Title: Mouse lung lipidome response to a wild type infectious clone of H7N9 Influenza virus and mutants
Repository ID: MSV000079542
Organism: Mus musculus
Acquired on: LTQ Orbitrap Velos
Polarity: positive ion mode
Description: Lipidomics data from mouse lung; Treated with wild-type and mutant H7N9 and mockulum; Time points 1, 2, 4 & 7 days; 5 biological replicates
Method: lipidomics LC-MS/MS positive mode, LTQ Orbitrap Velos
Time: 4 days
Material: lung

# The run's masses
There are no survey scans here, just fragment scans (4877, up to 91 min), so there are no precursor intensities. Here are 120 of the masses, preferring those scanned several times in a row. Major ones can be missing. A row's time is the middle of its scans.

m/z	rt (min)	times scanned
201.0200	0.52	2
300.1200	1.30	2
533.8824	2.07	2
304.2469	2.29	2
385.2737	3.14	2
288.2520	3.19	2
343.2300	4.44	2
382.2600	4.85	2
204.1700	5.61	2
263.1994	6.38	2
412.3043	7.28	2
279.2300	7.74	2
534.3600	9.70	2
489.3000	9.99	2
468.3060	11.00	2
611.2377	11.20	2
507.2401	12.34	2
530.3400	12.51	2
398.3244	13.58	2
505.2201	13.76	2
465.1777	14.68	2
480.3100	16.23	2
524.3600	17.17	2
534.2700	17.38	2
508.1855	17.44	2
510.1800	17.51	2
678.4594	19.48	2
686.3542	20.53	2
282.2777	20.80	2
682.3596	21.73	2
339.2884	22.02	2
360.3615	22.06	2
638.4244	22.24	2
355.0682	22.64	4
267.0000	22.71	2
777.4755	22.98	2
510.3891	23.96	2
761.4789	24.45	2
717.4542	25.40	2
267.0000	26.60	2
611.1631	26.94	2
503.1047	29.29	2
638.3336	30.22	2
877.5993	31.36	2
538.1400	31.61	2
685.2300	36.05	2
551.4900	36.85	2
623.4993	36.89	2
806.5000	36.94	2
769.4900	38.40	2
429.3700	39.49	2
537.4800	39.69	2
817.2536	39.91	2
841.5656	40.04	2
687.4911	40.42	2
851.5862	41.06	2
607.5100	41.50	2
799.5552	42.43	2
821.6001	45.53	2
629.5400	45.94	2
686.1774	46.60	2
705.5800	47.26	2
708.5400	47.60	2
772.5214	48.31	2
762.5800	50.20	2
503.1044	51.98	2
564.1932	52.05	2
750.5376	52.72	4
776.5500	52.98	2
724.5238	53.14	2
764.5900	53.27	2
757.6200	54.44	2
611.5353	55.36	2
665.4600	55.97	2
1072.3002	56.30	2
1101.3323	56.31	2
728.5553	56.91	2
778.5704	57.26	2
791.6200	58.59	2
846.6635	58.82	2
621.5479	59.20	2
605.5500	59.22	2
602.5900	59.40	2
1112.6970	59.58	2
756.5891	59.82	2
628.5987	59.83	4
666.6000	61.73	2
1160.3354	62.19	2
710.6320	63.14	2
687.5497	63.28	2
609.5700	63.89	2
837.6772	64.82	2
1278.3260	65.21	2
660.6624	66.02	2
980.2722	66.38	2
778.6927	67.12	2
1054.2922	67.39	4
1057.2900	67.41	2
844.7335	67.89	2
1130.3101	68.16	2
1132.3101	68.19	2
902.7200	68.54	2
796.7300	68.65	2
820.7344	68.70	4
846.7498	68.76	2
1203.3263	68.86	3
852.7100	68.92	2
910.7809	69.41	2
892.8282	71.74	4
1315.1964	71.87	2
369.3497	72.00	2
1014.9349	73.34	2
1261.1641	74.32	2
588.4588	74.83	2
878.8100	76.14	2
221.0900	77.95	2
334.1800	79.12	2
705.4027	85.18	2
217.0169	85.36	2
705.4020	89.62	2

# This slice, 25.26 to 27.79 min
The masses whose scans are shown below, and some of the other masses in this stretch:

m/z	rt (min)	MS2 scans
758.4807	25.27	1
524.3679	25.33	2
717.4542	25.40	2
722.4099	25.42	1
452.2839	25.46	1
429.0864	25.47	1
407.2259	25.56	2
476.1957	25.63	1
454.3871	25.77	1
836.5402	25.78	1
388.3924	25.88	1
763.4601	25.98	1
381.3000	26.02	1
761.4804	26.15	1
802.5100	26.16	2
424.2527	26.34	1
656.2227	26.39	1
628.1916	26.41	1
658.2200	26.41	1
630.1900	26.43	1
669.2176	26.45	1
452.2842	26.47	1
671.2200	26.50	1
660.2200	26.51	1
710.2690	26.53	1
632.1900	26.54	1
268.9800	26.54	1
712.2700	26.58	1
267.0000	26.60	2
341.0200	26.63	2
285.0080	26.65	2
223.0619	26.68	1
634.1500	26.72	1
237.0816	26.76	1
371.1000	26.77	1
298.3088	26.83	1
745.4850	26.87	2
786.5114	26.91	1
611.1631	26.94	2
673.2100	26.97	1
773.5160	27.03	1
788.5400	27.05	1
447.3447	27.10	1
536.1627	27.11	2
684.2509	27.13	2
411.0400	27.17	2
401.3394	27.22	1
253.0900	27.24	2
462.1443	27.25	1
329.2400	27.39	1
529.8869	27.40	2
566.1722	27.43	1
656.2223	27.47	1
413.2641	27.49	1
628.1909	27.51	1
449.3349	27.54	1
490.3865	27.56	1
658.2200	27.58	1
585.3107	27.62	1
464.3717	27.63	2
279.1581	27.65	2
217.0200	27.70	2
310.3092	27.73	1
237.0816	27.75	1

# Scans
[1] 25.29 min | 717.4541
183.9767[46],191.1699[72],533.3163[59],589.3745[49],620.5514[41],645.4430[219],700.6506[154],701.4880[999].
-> Ion formula probably C42H61N4O6+. This scan alone may not settle the call. Some main peaks are unassigned, so the spectrum may be mixed.

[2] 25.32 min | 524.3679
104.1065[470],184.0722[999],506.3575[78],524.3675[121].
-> Lipid: LPC 18:0 (C26H54NO7P, [M+H]+).
Fragment ions:
104.1065 = C5H14NO+
184.0722 = C5H15NO4P+
506.3575 = C26H53NO6P+ (H2O lost)
524.3675 = C26H55NO7P+ (precursor)

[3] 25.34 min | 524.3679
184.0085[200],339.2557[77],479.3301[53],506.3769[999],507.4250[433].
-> Ion formula probably C26H55NO7P+. This scan alone may not settle the call. Some main peaks are unassigned, so the spectrum may be mixed.

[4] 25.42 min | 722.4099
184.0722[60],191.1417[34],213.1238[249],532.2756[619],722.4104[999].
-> Ion C42H57N3NaO6+, likely [M+Na]+ of C42H57N3O6; structure open. (p = 0.89).
Fragment ions:
191.1417 = C13H19O+
213.1238 = C13H18NaO+
532.2756 = C29H39N3NaO5+
722.4104 = C42H57N3NaO6+ (precursor)

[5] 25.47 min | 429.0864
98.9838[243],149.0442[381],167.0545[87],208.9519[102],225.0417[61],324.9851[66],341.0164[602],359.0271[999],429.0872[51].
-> Likely siloxane background ion. (p = 0.95)

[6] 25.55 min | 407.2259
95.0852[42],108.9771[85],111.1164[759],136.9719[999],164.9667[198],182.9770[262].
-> Ion C20H39O4S2+, likely [M+H]+ of C20H38O4S2; structure open. (p = 0.97).
Ranked candidates for C20H38O4S2 [M+H]+:
CCCCC(CC)COC(=O)CSSCC(=O)OCC(CC)CCCC 0.14
CC(C)CCCCCOC(=O)CSSCC(=O)OCCCCCC(C)C 0.12
octyl 2-[(2-octoxy-2-oxoethyl)disulfanyl]acetate, CCCCCCCCOC(=O)CSSCC(=O)OCCCCCCCC 0.06
other 0.68
Fragment ions:
95.0852 = C7H11+
108.9771 = C2H5OS2+
111.1164 = C8H15+
136.9719 = C3H5O2S2+
164.9667 = C4H5O3S2+
182.9770 = C4H7O4S2+

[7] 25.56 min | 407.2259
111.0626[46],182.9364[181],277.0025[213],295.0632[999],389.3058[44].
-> The ion is C20H39O4S2+. This scan alone may not settle the call. Some main peaks are unassigned, so the spectrum may be mixed.

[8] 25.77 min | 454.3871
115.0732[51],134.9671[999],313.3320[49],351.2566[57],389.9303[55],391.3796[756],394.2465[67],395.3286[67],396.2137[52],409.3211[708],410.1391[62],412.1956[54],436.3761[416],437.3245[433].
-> Ion formula probably C27H52NO4+.

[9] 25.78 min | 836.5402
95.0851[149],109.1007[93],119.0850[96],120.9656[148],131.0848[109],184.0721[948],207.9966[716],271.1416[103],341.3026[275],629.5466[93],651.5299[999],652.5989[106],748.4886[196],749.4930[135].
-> Fragments are those of a phosphatidylserine. Mass fits PS 40:6, C46H78NO10P, as [M+H]+.
Fragment ions:
95.0851 = C7H11+
109.1007 = C8H13+
119.0850 = C9H11+
131.0848 = C10H11+
341.3026 = C21H41O3+
629.5466 = C41H73O4+
652.5989 = C44H78NO2+
748.4886 = C42H71NO8P+ (C4H8O2 lost)

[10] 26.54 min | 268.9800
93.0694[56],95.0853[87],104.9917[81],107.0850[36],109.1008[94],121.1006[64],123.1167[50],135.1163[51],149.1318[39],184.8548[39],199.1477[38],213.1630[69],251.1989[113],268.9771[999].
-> Unknown.

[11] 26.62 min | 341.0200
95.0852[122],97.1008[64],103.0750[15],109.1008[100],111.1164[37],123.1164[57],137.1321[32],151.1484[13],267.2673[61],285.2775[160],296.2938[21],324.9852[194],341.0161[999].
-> By mass alone: 137.1321 C10H17+, 123.1164 C9H15+, 111.1164 C8H15+, 109.1008 C8H13+, 103.0750 C5H11O2+, 97.1008 C7H13+, 95.0852 C7H11+.

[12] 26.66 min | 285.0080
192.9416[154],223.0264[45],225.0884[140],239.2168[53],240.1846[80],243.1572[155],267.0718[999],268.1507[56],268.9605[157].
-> Likely inorganic or metal-containing ion. This scan alone may not settle the call. (p = 0.78)

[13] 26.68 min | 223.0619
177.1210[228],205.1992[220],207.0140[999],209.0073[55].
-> Likely siloxane background ion. This scan alone may not settle the call. (p = 0.93)

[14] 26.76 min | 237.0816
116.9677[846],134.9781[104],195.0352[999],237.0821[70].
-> Likely inorganic or metal-containing ion. (p = 0.93)

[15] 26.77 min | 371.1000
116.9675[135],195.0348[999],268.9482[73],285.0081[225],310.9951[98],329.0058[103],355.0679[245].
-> Likely siloxane background ion. This scan alone may not settle the call. (p = 0.92)

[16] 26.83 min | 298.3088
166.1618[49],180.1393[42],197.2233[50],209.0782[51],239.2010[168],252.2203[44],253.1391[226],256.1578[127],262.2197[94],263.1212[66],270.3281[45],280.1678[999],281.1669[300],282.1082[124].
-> Ion formula probably C19H40NO+. Some main peaks are unassigned, so the spectrum may be mixed.

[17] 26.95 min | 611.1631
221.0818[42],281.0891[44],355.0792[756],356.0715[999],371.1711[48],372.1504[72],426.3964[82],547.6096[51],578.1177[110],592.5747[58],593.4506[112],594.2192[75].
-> Likely siloxane background ion. This scan alone may not settle the call. (p = 0.93)

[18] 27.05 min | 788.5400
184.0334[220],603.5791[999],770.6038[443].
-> Ion formula probably C42H79NO10P+. This scan alone may not settle the call.

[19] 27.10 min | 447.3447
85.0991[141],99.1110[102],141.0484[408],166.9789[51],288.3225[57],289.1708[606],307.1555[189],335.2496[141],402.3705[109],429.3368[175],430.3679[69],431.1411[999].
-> Ion formula probably C28H47O4+. Some main peaks are unassigned, so the spectrum may be mixed.

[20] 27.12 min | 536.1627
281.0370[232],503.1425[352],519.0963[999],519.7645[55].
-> Likely siloxane background ion. This scan alone may not settle the call. (p = 0.93)

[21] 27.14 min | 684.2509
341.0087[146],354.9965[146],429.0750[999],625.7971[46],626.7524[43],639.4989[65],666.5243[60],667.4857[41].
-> Likely siloxane background ion. This scan alone may not settle the call. (p = 0.93)

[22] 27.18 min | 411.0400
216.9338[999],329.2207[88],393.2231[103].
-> Likely inorganic or metal-containing ion. (p = 0.80)

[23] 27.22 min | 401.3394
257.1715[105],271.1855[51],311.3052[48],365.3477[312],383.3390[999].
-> The ion is C27H45O2+. This scan alone may not settle the call. Some main peaks are unassigned, so the spectrum may be mixed.

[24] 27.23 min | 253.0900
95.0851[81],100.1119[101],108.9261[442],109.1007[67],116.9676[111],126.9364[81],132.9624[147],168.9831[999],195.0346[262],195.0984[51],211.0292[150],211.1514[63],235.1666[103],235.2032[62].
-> By mass alone: 109.1007 C8H13+, 95.0851 C7H11+.

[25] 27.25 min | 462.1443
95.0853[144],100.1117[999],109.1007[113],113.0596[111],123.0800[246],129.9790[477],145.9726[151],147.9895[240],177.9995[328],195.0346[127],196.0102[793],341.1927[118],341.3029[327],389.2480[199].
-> Likely siloxane background ion. This scan alone may not settle the call. (p = 0.93)

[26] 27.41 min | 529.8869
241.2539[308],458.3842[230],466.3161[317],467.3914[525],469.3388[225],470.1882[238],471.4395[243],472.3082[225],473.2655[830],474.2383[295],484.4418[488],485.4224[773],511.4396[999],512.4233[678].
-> Likely inorganic or metal-containing ion. This scan alone may not settle the call. (p = 0.78)

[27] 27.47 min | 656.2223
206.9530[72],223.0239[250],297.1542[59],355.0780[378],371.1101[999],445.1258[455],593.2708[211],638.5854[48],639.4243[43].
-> Tentative formulas, best first: C38H35NNaO8+, score 0.11.

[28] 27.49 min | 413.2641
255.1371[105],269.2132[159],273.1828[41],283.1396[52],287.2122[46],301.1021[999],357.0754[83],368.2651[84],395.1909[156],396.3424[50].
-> Ion formula probably C24H38NaO4+. This scan alone may not settle the call.

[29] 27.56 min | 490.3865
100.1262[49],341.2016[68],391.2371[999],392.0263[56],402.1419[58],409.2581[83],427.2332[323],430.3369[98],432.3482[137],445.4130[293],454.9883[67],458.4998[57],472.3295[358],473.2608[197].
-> Ion formula probably C30H52NO4+. Some main peaks are unassigned, so the spectrum may be mixed.

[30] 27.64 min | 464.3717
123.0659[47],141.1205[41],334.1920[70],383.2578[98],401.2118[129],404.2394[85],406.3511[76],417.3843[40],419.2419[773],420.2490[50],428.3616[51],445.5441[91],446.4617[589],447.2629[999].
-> Ion formula probably C28H50NO4+. This scan alone may not settle the call. Some main peaks are unassigned, so the spectrum may be mixed.

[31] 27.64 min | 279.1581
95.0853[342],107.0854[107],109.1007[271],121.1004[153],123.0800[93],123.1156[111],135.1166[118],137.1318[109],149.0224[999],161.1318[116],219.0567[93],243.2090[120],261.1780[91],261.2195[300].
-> Ion C16H23O4+, likely [M+H]+ of C16H22O4; structure open. (p = 0.94).
Fragment ions:
95.0853 = C7H11+
107.0854 = C8H11+
109.1007 = C8H13+
121.1004 = C9H13+
123.0800 = C8H11O+
123.1156 = C9H15+
135.1166 = C10H15+
137.1318 = C10H17+
149.0224 = C8H5O3+
161.1318 = C12H17+

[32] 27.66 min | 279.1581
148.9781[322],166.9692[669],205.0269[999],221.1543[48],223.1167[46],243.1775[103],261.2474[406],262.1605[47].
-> The ion is C16H23O4+. This scan alone may not settle the call. Some main peaks are unassigned, so the spectrum may be mixed.

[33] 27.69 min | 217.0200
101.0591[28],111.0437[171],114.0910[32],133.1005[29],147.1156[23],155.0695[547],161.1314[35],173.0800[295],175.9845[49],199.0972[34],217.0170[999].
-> No annotation.

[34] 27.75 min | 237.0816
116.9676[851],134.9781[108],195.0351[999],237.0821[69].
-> Likely inorganic or metal-containing ion. (p = 0.93)

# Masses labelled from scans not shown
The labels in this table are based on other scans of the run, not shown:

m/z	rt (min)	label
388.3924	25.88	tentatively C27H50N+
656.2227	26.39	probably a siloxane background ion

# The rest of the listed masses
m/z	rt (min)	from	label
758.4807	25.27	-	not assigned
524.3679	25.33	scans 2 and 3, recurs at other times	LPC 18:0, C26H54NO7P [M+H]+ (perhaps background, or a peak's tail)
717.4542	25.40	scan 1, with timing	probably [M+NH4]+ of the molecule that gives 722.4099 (C42H57N3O6)
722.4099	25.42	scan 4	probably C42H57N3O6 [M+Na]+
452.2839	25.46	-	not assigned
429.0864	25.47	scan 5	probably a siloxane background ion
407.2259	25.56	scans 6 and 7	probably C20H38O4S2 [M+H]+
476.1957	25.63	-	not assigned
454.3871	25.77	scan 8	tentatively C27H52NO4+
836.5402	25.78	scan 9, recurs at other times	PS 40:6, C46H78NO10P [M+H]+ (perhaps background, or a peak's tail)
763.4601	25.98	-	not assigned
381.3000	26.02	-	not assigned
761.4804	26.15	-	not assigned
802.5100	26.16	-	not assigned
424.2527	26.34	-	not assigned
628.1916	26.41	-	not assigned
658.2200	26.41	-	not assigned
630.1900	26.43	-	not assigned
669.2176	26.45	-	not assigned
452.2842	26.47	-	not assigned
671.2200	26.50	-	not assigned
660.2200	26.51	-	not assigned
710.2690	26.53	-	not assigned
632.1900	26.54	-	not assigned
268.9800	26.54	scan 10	not assigned
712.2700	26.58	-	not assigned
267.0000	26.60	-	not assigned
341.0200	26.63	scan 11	not assigned
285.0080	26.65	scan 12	probably an inorganic or metal-containing ion
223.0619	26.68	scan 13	probably a siloxane background ion
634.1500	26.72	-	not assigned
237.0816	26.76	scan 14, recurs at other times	probably an inorganic or metal-containing ion (perhaps background, or a peak's tail)
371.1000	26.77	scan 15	probably a siloxane background ion
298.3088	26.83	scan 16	tentatively C19H40NO+ (the spectrum may be mixed)
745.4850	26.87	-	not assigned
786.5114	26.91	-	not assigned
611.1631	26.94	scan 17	probably a siloxane background ion
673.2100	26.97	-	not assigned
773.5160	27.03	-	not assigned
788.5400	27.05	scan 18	tentatively C42H79NO10P+
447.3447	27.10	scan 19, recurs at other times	tentatively C28H47O4+ (the spectrum may be mixed) (perhaps background, or a peak's tail)
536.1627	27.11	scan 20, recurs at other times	probably a siloxane background ion (perhaps background, or a peak's tail)
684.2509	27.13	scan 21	probably a siloxane background ion
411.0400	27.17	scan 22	probably an inorganic or metal-containing ion
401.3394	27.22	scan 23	probably C27H45O2+ (the spectrum may be mixed)
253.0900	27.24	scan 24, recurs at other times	not assigned (perhaps background, or a peak's tail)
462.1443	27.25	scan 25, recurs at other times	probably a siloxane background ion (perhaps background, or a peak's tail)
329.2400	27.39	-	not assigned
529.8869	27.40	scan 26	probably an inorganic or metal-containing ion
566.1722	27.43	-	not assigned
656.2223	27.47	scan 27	not assigned
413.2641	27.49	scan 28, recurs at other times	tentatively C24H38NaO4+ (perhaps background, or a peak's tail)
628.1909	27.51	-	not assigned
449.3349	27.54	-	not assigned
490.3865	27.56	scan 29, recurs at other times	tentatively C30H52NO4+ (the spectrum may be mixed) (perhaps background, or a peak's tail)
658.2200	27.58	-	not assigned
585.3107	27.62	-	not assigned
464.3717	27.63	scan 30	tentatively C28H50NO4+ (the spectrum may be mixed)
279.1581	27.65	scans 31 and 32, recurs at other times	probably C16H22O4 [M+H]+ (perhaps background, or a peak's tail)
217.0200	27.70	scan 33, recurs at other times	not assigned (perhaps background, or a peak's tail)
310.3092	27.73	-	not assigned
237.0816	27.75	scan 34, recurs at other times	probably an inorganic or metal-containing ion (perhaps background, or a peak's tail)

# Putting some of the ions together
- At 25.42 min, 2 masses probably come from one molecule, C42H57N3O6: 722.4099 [M+Na]+ and 717.4542 [M+NH4]+.